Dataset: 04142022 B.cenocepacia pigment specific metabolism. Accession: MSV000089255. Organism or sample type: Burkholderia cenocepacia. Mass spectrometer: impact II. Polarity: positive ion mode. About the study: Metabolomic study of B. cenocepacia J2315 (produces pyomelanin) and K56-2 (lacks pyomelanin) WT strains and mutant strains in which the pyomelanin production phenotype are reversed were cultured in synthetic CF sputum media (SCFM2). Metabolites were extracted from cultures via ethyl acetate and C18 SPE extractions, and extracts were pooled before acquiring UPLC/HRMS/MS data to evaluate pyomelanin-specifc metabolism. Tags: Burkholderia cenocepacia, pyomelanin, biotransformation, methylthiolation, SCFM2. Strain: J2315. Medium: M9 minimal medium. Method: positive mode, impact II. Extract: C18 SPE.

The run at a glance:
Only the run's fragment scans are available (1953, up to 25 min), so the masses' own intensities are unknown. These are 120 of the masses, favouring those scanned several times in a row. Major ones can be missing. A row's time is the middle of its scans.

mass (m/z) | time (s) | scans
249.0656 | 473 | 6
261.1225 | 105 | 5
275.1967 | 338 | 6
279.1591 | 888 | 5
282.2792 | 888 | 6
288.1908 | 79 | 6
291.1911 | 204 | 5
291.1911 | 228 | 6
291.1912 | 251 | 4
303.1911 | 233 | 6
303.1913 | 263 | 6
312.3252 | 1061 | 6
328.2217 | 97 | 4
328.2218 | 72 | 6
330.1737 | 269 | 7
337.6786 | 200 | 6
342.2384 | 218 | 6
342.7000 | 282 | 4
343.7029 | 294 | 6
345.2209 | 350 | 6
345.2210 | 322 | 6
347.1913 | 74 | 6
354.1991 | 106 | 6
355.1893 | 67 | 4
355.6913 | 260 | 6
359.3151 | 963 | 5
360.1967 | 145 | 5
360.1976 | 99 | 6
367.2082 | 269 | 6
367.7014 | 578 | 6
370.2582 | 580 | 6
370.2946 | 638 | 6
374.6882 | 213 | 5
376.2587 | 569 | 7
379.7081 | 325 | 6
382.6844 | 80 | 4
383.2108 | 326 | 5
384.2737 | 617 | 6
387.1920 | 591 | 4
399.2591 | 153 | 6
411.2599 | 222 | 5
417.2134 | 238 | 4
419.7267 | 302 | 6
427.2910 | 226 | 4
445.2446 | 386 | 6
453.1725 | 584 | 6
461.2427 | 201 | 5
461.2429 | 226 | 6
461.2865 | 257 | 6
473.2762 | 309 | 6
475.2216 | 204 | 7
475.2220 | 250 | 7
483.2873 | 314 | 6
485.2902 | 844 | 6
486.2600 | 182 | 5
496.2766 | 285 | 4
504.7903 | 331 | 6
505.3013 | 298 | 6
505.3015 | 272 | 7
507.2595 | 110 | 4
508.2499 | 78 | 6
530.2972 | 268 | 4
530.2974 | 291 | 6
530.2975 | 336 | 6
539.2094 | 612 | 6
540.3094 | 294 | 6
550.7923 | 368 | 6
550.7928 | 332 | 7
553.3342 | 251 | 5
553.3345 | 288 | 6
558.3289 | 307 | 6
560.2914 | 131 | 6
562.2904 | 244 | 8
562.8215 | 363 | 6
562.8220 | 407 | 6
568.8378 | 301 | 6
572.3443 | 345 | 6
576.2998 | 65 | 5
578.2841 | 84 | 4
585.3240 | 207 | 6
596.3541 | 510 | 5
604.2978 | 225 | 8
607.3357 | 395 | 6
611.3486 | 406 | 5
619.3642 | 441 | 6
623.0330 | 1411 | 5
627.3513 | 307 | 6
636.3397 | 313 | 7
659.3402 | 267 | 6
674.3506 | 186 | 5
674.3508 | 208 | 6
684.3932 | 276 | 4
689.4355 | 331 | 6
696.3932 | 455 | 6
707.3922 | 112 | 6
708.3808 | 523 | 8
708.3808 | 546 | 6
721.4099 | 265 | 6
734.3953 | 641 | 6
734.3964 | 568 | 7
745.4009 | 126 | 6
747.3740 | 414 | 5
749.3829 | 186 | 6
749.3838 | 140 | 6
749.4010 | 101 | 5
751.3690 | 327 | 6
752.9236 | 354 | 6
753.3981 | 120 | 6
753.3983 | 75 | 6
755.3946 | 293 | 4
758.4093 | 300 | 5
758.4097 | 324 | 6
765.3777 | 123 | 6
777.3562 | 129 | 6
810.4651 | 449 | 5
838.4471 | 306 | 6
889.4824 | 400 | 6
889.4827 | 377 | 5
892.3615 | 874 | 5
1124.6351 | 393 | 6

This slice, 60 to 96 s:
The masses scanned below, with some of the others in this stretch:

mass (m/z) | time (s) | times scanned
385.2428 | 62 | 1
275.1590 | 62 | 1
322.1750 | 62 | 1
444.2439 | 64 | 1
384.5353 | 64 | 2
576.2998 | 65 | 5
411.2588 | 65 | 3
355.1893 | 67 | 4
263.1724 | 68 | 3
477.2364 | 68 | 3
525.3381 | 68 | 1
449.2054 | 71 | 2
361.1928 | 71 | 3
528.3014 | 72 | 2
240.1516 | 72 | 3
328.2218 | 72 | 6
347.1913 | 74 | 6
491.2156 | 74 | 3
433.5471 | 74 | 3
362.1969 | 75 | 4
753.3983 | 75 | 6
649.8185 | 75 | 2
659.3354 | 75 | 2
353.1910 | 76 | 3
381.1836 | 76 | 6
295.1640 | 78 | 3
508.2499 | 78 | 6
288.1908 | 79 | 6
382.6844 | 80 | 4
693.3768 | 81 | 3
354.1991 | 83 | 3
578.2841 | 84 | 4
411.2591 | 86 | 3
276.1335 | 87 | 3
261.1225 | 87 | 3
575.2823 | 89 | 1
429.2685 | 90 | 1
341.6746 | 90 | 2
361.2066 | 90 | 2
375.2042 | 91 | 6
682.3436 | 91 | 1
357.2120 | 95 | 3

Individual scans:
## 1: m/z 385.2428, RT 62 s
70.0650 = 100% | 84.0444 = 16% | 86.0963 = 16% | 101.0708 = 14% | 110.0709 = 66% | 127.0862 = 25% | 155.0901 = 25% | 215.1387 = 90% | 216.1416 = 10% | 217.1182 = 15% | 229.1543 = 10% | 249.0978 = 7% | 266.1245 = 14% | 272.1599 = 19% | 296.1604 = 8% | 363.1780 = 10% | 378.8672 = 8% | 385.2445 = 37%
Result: C18H33N4O5+; most likely C18H32N4O5 as [M+H]+. No structure assigned. (p = 0.95).
Assigned peaks: 385.2445 precursor | 296.1604 C14H22N3O4+ (C4H11NO lost) | 272.1599 C12H22N3O4+ | 229.1543 C11H21N2O3+ | 217.1182 C9H17N2O4+ | 215.1387 C10H19N2O3+ | 127.0862 C6H11N2O+ | 110.0709 C5H8N3+ | 101.0708 C4H9N2O+ | 86.0963 C5H12N+ | 84.0444 C4H6NO+ | 70.0650 C4H8N+

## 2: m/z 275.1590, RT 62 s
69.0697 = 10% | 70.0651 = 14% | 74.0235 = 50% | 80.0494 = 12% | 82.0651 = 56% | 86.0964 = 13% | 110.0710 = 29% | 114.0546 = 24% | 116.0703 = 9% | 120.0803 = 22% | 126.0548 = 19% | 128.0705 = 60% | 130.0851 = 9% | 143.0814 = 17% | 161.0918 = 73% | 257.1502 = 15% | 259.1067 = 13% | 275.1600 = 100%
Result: The ion is C12H23N2O5+. (p = 0.98). Likely class: Carboxylic acids and derivatives.
Assigned peaks: 275.1600 precursor | 257.1502 C12H21N2O4+ (H2O lost) | 161.0918 C6H13N2O3+ | 143.0814 C6H11N2O2+ | 128.0705 C6H10NO2+ | 126.0548 C6H8NO2+ | 120.0803 C8H10N+ | 116.0703 C5H10NO2+ | 114.0546 C5H8NO2+ | 86.0964 C5H12N+ | 82.0651 C5H8N+ | 80.0494 C5H6N+ | 74.0235 C2H4NO2+ | 70.0651 C4H8N+ | 69.0697 C5H9+

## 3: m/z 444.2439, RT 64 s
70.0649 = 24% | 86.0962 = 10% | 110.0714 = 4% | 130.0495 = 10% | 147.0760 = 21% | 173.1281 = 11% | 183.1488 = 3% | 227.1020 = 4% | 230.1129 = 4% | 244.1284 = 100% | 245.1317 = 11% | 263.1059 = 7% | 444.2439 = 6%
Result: C19H34N5O7+; most likely C19H33N5O7 as [M+H]+. No structure assigned. (p = 0.96).
Chance of each structure for C19H33N5O7 [M+H]+: 0.13 CCC(C)C(NC(=O)C(N)CO)C(=O)N1CCCC1C(=O)NC(CCC(N)=O)C(=O)O (in silico) | 0.06 CC(C)CC(NC(=O)C(N)CO)C(=O)N1CCCC1C(=O)NC(CCC(N)=O)C(=O)O (in silico) | 0.81 other
Assigned peaks: 444.2439 precursor | 244.1284 C10H18N3O4+ | 227.1020 C10H15N2O4+ | 173.1281 C8H17N2O2+ | 147.0760 C5H11N2O3+ | 130.0495 C5H8NO3+ | 110.0714 C5H8N3+ | 86.0962 C5H12N+ | 70.0649 C4H8N+

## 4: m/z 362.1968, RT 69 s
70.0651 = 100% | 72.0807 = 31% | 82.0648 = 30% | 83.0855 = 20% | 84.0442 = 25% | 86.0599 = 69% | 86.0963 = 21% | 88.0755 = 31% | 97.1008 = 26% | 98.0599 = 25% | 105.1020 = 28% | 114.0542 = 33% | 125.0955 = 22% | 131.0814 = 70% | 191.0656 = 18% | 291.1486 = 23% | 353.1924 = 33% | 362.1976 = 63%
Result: Low-mass fragments fit 131.0814 C5H11N2O2+, 114.0542 C5H8NO2+, 105.1020 C4H13N2O+, 97.1008 C7H13+, 88.0755 C4H10NO+, 86.0963 C5H12N+, 86.0599 C4H8NO+, 84.0442 C4H6NO+, 83.0855 C6H11+, 82.0648 C5H8N+, 72.0807 C4H10N+, 70.0651 C4H8N+. Possible markers: 86.0963 (leucine or isoleucine immonium), 84.0442 (glutamate or glutamine fragment), 70.0651 (proline immonium).

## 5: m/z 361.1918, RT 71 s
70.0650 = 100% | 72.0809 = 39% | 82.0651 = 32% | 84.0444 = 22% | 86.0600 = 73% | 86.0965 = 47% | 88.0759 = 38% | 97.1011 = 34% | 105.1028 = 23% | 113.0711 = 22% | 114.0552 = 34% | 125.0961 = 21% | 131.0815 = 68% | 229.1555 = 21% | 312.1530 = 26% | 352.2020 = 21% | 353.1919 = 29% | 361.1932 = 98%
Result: Formula candidates: C20H26FN2O3+, score 0.34; C23H25N2O2+, score 0.11. Low-mass fragments fit 131.0815 C5H11N2O2+, 125.0961 C8H13O+, 114.0552 C5H8NO2+, 113.0711 C5H9N2O+, 105.1028 C4H13N2O+, 97.1011 C7H13+, 88.0759 C4H10NO+, 86.0965 C5H12N+, 86.0600 C4H8NO+, 84.0444 C4H6NO+, 82.0651 C5H8N+, 72.0809 C4H10N+, 70.0650 C4H8N+. Possible markers: 86.0965 (leucine or isoleucine immonium), 84.0444 (glutamate or glutamine fragment), 70.0650 (proline immonium).

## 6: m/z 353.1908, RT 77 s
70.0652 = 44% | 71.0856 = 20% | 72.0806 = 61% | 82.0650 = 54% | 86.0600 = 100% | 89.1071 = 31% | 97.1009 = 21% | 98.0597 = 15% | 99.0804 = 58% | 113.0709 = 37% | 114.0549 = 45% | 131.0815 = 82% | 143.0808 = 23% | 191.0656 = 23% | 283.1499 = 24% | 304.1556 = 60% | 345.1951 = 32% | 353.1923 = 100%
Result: Formula candidates: C14H29N2O8+, score 0.25. Low-mass fragments fit 143.0808 C6H11N2O2+, 131.0815 C5H11N2O2+, 114.0549 C5H8NO2+, 113.0709 C5H9N2O+, 99.0804 C6H11O+, 97.1009 C7H13+, 89.1071 C4H13N2+, 86.0600 C4H8NO+, 82.0650 C5H8N+, 72.0806 C4H10N+, 71.0856 C5H11+, 70.0652 C4H8N+. Possible markers: 70.0652 (proline immonium).

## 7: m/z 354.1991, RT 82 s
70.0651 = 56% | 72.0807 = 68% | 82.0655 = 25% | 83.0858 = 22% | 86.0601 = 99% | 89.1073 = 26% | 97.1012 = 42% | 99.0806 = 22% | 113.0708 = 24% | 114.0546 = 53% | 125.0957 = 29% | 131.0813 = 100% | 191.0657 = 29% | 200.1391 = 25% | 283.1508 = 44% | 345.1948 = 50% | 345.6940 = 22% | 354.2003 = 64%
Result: Low-mass fragments fit 131.0813 C5H11N2O2+, 114.0546 C5H8NO2+, 113.0708 C5H9N2O+, 99.0806 C6H11O+, 97.1012 C7H13+, 89.1073 C4H13N2+, 86.0601 C4H8NO+, 83.0858 C6H11+, 82.0655 C5H8N+, 72.0807 C4H10N+, 70.0651 C4H8N+. Possible markers: 70.0651 (proline immonium).

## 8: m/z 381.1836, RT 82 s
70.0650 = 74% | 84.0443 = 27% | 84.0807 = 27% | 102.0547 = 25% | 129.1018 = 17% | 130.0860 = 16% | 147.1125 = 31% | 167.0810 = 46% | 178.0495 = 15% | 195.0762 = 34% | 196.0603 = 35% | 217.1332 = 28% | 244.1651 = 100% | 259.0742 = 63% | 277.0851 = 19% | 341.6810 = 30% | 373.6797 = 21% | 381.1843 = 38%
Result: Low-mass fragments fit 147.1125 C6H15N2O2+, 102.0547 C4H8NO2+, 84.0807 C5H10N+, 84.0443 C4H6NO+, 70.0650 C4H8N+. Possible markers: 84.0807 (lysine or pipecolate immonium), 84.0443 (glutamate or glutamine fragment), 70.0650 (proline immonium).

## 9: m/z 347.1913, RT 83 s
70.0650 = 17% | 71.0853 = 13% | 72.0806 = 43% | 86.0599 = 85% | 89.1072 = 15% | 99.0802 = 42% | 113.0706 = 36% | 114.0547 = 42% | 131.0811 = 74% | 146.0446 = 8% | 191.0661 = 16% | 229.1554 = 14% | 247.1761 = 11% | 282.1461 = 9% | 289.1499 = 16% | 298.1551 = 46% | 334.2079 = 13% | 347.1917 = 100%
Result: Low-mass fragments fit 131.0811 C5H11N2O2+, 114.0547 C5H8NO2+, 113.0706 C5H9N2O+, 89.1072 C4H13N2+, 86.0599 C4H8NO+, 72.0806 C4H10N+, 71.0853 C5H11+, 70.0650 C4H8N+. Possible markers: 70.0650 (proline immonium).

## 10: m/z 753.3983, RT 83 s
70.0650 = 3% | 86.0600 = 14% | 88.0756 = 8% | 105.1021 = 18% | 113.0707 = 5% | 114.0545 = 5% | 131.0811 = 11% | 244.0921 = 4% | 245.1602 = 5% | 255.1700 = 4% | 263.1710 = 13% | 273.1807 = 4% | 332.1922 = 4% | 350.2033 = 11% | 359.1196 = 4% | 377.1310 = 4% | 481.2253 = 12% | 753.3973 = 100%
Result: Low-mass fragments fit 131.0811 C5H11N2O2+, 114.0545 C5H8NO2+, 113.0707 C5H9N2O+, 105.1021 C4H13N2O+, 88.0756 C4H10NO+, 86.0600 C4H8NO+, 70.0650 C4H8N+. Possible markers: 70.0650 (proline immonium).

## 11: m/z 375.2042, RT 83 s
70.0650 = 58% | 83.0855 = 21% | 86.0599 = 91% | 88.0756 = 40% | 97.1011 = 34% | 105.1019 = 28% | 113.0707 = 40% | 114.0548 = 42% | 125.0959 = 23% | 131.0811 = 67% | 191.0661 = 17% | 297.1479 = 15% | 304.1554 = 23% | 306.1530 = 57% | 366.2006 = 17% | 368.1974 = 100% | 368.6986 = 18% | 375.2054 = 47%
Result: Low-mass fragments fit 131.0811 C5H11N2O2+, 114.0548 C5H8NO2+, 113.0707 C5H9N2O+, 105.1019 C4H13N2O+, 97.1011 C7H13+, 88.0756 C4H10NO+, 86.0599 C4H8NO+, 83.0855 C6H11+, 70.0650 C4H8N+. Possible markers: 70.0650 (proline immonium).

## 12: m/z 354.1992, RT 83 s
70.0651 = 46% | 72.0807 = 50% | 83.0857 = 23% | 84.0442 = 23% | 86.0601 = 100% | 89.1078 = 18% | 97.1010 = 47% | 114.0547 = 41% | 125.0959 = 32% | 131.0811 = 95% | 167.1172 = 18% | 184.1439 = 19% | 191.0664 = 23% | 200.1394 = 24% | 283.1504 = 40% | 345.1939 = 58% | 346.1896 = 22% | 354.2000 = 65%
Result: Low-mass fragments fit 131.0811 C5H11N2O2+, 114.0547 C5H8NO2+, 97.1010 C7H13+, 89.1078 C4H13N2+, 86.0601 C4H8NO+, 84.0442 C4H6NO+, 83.0857 C6H11+, 72.0807 C4H10N+, 70.0651 C4H8N+. Possible markers: 84.0442 (glutamate or glutamine fragment), 70.0651 (proline immonium).

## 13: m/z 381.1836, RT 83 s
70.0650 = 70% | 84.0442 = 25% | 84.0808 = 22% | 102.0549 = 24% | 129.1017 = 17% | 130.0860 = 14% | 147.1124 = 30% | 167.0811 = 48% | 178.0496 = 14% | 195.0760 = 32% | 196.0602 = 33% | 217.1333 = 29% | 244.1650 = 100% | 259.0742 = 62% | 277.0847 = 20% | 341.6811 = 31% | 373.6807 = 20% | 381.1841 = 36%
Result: Low-mass fragments fit 147.1124 C6H15N2O2+, 102.0549 C4H8NO2+, 84.0808 C5H10N+, 84.0442 C4H6NO+, 70.0650 C4H8N+. Possible markers: 84.0808 (lysine or pipecolate immonium), 84.0442 (glutamate or glutamine fragment), 70.0650 (proline immonium).

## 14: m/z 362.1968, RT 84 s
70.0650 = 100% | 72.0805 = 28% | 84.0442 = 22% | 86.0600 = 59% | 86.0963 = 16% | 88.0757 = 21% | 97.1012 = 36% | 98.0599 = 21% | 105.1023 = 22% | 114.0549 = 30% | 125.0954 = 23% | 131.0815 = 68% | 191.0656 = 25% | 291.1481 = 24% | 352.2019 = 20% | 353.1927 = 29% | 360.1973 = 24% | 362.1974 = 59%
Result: Low-mass fragments fit 131.0815 C5H11N2O2+, 114.0549 C5H8NO2+, 105.1023 C4H13N2O+, 97.1012 C7H13+, 88.0757 C4H10NO+, 86.0963 C5H12N+, 86.0600 C4H8NO+, 84.0442 C4H6NO+, 72.0805 C4H10N+, 70.0650 C4H8N+. Possible markers: 86.0963 (leucine or isoleucine immonium), 84.0442 (glutamate or glutamine fragment), 70.0650 (proline immonium).

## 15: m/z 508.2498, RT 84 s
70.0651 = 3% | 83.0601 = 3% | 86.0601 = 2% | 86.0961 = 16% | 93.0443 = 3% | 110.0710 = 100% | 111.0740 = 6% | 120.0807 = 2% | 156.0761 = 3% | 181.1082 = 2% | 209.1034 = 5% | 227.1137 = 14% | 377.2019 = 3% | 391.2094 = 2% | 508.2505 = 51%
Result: C22H34N7O7+; most likely C22H33N7O7 as [M+H]+. No structure assigned. This scan alone may not settle the call. (p = 0.87).
Chance of each structure for C22H33N7O7 [M+H]+: 0.17 CCC(C)C(NC(=O)CNC(=O)C1CCC(=O)N1)C(=O)NC(Cc1cnc[nH]1)C(=O)NC(C)C(=O)O (in silico) | 0.83 other
Assigned peaks: 508.2505 precursor | 227.1137 C9H15N4O3+ | 209.1034 C9H13N4O2+ | 110.0710 C5H8N3+ | 86.0961 C5H12N+

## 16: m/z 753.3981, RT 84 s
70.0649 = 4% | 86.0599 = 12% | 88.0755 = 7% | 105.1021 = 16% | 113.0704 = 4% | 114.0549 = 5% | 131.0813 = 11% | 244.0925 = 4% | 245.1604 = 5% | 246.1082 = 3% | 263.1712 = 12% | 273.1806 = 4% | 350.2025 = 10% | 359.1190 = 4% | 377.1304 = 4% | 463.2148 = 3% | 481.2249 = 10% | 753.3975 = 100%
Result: Low-mass fragments fit 131.0813 C5H11N2O2+, 114.0549 C5H8NO2+, 113.0704 C5H9N2O+, 105.1021 C4H13N2O+, 88.0755 C4H10NO+, 86.0599 C4H8NO+, 70.0649 C4H8N+. Possible markers: 70.0649 (proline immonium).

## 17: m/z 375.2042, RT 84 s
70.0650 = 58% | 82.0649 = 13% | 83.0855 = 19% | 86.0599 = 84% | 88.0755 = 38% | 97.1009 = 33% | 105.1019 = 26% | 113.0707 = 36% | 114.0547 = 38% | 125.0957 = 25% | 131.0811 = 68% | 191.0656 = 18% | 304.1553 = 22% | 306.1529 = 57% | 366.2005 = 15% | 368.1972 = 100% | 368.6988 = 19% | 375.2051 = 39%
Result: Low-mass fragments fit 131.0811 C5H11N2O2+, 114.0547 C5H8NO2+, 113.0707 C5H9N2O+, 105.1019 C4H13N2O+, 97.1009 C7H13+, 88.0755 C4H10NO+, 86.0599 C4H8NO+, 83.0855 C6H11+, 82.0649 C5H8N+, 70.0650 C4H8N+. Possible markers: 70.0650 (proline immonium).

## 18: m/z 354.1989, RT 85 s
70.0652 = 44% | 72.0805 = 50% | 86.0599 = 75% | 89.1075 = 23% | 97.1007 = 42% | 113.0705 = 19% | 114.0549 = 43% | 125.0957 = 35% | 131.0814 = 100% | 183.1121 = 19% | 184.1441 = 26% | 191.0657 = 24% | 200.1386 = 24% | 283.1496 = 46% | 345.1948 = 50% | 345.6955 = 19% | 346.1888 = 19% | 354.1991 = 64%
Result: Low-mass fragments fit 131.0814 C5H11N2O2+, 114.0549 C5H8NO2+, 113.0705 C5H9N2O+, 97.1007 C7H13+, 89.1075 C4H13N2+, 86.0599 C4H8NO+, 72.0805 C4H10N+, 70.0652 C4H8N+. Possible markers: 70.0652 (proline immonium).

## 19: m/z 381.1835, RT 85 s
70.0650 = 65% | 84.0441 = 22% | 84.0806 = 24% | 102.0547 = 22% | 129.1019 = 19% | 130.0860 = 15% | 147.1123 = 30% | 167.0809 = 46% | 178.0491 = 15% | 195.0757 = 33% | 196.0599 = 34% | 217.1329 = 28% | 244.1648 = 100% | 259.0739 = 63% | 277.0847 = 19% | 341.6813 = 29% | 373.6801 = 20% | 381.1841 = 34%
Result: Low-mass fragments fit 147.1123 C6H15N2O2+, 102.0547 C4H8NO2+, 84.0806 C5H10N+, 84.0441 C4H6NO+, 70.0650 C4H8N+. Possible markers: 84.0806 (lysine or pipecolate immonium), 84.0441 (glutamate or glutamine fragment), 70.0650 (proline immonium).

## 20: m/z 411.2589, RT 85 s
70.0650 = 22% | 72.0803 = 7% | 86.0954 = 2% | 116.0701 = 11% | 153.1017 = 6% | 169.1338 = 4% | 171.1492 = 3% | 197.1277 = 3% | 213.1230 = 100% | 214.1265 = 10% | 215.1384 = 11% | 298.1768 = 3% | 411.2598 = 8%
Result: [M+H]+ of C20H34N4O5; probably CC(C)C(N)C(=O)NC(C(=O)N1CCCC1C(=O)N1CCCC1C(=O)O)C(C)C or a near isomer. (p = 0.75).
Assigned peaks: 411.2598 precursor | 215.1384 C10H19N2O3+ | 213.1230 C10H17N2O3+ | 153.1017 C8H13N2O+ | 116.0701 C5H10NO2+ | 72.0803 C4H10N+ | 70.0650 C4H8N+

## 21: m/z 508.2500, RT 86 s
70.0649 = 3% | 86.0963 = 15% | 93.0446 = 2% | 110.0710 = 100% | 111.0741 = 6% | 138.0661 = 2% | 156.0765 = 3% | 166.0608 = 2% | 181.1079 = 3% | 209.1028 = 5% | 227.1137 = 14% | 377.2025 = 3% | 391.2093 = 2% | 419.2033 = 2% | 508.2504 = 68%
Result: C22H34N7O7+; most likely C22H33N7O7 as [M+H]+. No structure assigned. This scan alone may not settle the call. (p = 0.89).
Chance of each structure for C22H33N7O7 [M+H]+: 0.17 CCC(C)C(NC(=O)CNC(=O)C1CCC(=O)N1)C(=O)NC(Cc1cnc[nH]1)C(=O)NC(C)C(=O)O (in silico) | 0.83 other
Assigned peaks: 508.2504 precursor | 110.0710 C5H8N3+ | 86.0963 C5H12N+

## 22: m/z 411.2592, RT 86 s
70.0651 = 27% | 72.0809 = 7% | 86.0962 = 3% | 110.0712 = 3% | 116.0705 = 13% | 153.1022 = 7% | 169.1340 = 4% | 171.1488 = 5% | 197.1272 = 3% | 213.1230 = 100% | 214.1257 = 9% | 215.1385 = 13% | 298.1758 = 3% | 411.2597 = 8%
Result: [M+H]+ of C20H34N4O5; probably CC(C)C(N)C(=O)NC(C(=O)N1CCCC1C(=O)N1CCCC1C(=O)O)C(C)C or a near isomer. (p = 0.75).
Assigned peaks: 411.2597 precursor | 215.1385 C10H19N2O3+ | 213.1230 C10H17N2O3+ | 171.1488 C9H19N2O+ | 153.1022 C8H13N2O+ | 116.0705 C5H10NO2+ | 72.0809 C4H10N+ | 70.0651 C4H8N+

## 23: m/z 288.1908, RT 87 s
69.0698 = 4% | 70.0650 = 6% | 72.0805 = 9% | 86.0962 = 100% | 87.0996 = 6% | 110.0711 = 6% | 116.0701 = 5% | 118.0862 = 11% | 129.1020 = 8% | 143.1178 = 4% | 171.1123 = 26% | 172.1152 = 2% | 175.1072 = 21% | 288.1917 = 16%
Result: Tentatively Ile-Gly-Val, CCC(C)C(N)C(=O)NCC(=O)NC(C(=O)O)C(C)C or a related isomer (C13H25N3O4, [M+H]+). (p = 0.56). Likely class: Polypeptides.
Assigned peaks: 288.1917 precursor | 175.1072 C7H15N2O3+ | 171.1123 C8H15N2O2+ | 143.1178 C7H15N2O+ | 129.1020 C6H13N2O+ | 118.0862 C5H12NO2+ | 116.0701 C5H10NO2+ | 110.0711 C5H8N3+ | 86.0962 C5H12N+ | 72.0805 C4H10N+ | 70.0650 C4H8N+

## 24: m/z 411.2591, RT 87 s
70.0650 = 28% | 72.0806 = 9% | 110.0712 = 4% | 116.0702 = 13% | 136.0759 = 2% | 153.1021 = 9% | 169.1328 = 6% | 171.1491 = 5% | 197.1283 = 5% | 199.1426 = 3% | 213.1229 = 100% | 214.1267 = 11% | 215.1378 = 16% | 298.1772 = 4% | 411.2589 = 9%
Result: [M+H]+ of C20H34N4O5; probably CC(C)C(N)C(=O)NC(C(=O)N1CCCC1C(=O)N1CCCC1C(=O)O)C(C)C or a near isomer. (p = 0.74). Likely class: Polypeptides.
Assigned peaks: 411.2589 precursor | 298.1772 C14H24N3O4+ | 213.1229 C10H17N2O3+ | 197.1283 C10H17N2O2+ | 171.1491 C9H19N2O+ | 169.1328 C9H17N2O+ | 153.1021 C8H13N2O+ | 116.0702 C5H10NO2+ | 110.0712 C5H8N3+ | 72.0806 C4H10N+ | 70.0650 C4H8N+

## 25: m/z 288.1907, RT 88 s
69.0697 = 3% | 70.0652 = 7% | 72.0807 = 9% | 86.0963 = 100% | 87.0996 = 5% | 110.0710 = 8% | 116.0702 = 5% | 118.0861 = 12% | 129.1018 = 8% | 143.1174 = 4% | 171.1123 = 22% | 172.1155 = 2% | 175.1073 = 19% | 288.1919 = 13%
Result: Tentatively Ile-Gly-Val, CCC(C)C(N)C(=O)NCC(=O)NC(C(=O)O)C(C)C or a related isomer (C13H25N3O4, [M+H]+). (p = 0.56).
Assigned peaks: 288.1919 precursor | 175.1073 C7H15N2O3+ | 171.1123 C8H15N2O2+ | 129.1018 C6H13N2O+ | 118.0861 C5H12NO2+ | 116.0702 C5H10NO2+ | 110.0710 C5H8N3+ | 86.0963 C5H12N+ | 72.0807 C4H10N+ | 70.0652 C4H8N+

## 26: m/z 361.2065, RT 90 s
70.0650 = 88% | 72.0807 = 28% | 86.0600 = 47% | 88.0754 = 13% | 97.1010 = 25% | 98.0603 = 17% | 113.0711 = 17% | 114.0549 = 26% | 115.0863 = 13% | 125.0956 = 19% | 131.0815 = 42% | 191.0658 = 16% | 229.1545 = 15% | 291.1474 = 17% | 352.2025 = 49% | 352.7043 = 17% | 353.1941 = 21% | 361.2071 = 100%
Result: Low-mass fragments fit 131.0815 C5H11N2O2+, 115.0863 C5H11N2O+, 114.0549 C5H8NO2+, 113.0711 C5H9N2O+, 98.0603 C5H8NO+, 97.1010 C7H13+, 88.0754 C4H10NO+, 86.0600 C4H8NO+, 72.0807 C4H10N+, 70.0650 C4H8N+. Possible markers: 70.0650 (proline immonium).

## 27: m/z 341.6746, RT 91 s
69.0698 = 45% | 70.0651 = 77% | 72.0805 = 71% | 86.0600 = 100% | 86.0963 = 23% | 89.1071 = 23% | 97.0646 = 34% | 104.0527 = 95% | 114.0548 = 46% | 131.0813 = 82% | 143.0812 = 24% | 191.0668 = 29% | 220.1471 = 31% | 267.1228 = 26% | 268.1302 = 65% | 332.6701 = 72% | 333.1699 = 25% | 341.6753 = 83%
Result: Low-mass fragments fit 131.0813 C5H11N2O2+, 114.0548 C5H8NO2+, 89.1071 C4H13N2+, 86.0963 C5H12N+, 86.0600 C4H8NO+, 72.0805 C4H10N+, 70.0651 C4H8N+, 69.0698 C5H9+. Possible markers: 86.0963 (leucine or isoleucine immonium), 70.0651 (proline immonium).

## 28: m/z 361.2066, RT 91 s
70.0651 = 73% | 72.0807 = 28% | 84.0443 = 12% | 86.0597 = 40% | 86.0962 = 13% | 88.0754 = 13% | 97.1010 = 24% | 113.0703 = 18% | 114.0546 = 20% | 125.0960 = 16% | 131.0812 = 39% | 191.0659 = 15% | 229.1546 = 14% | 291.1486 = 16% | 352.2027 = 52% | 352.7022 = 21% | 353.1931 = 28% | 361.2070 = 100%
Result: Low-mass fragments fit 131.0812 C5H11N2O2+, 125.0960 C8H13O+, 114.0546 C5H8NO2+, 113.0703 C5H9N2O+, 97.1010 C7H13+, 88.0754 C4H10NO+, 86.0962 C5H12N+, 86.0597 C4H8NO+, 84.0443 C4H6NO+, 72.0807 C4H10N+, 70.0651 C4H8N+. Possible markers: 86.0962 (leucine or isoleucine immonium), 84.0443 (glutamate or glutamine fragment), 70.0651 (proline immonium).

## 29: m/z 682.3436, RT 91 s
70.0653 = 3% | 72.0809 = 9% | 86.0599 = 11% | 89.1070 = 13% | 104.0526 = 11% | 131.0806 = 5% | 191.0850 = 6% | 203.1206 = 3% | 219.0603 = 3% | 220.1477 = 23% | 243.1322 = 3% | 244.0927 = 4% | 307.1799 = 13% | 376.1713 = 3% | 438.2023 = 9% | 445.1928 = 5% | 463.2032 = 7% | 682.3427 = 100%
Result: Low-mass fragments fit 89.1070 C4H13N2+, 86.0599 C4H8NO+, 72.0809 C4H10N+, 70.0653 C4H8N+.

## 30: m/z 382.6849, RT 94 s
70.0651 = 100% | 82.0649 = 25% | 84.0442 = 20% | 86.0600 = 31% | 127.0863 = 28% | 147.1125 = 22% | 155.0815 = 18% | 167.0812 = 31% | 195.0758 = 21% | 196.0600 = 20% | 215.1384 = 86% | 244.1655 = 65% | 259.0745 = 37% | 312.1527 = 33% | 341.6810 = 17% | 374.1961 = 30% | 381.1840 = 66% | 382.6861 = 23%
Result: Low-mass fragments fit 155.0815 C7H11N2O2+, 147.1125 C6H15N2O2+, 86.0600 C4H8NO+, 84.0442 C4H6NO+, 82.0649 C5H8N+, 70.0651 C4H8N+. Possible markers: 84.0442 (glutamate or glutamine fragment), 70.0651 (proline immonium).

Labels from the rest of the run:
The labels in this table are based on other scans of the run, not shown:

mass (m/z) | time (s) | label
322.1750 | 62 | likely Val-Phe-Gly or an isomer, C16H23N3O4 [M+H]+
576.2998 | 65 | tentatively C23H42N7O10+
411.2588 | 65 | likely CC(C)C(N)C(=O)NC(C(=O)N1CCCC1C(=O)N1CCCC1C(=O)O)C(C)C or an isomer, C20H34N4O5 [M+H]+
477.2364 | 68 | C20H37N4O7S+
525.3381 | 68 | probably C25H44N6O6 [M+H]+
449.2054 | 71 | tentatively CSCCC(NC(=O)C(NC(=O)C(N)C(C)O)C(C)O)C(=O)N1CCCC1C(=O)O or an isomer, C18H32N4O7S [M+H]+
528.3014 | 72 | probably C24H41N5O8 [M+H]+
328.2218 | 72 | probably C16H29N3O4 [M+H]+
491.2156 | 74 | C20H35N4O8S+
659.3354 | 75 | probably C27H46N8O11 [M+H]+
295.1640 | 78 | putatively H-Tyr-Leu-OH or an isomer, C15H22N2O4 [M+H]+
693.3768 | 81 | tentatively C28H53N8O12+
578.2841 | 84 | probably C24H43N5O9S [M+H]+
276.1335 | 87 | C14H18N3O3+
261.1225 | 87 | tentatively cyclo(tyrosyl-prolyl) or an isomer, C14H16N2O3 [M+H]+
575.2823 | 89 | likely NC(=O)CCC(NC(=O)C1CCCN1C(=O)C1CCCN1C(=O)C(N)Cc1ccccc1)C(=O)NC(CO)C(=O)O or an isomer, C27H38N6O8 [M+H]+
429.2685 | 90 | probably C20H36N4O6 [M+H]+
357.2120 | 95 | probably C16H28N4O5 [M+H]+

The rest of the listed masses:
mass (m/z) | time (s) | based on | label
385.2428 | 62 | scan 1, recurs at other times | probably C18H32N4O5 [M+H]+ (perhaps background, or a peak's tail)
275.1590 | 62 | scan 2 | C12H23N2O5+
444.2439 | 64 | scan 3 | probably C19H33N5O7 [M+H]+
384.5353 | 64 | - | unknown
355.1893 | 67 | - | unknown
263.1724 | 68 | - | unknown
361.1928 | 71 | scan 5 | unknown
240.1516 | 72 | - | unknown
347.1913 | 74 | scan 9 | unknown
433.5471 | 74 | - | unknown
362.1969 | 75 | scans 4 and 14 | unknown
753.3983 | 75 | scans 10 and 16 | unknown
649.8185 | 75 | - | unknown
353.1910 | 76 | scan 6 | unknown
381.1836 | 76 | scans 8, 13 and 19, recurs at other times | unknown (perhaps background, or a peak's tail)
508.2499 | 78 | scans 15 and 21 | probably C22H33N7O7 [M+H]+
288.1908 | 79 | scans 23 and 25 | tentatively Ile-Gly-Val or an isomer, C13H25N3O4 [M+H]+
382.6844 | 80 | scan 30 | unknown
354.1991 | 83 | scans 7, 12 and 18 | unknown
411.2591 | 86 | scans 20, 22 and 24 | likely CC(C)C(N)C(=O)NC(C(=O)N1CCCC1C(=O)N1CCCC1C(=O)O)C(C)C or an isomer, C20H34N4O5 [M+H]+
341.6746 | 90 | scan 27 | unknown
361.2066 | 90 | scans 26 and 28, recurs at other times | unknown (perhaps background, or a peak's tail)
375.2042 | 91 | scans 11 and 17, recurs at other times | unknown (perhaps background, or a peak's tail)
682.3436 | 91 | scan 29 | unknown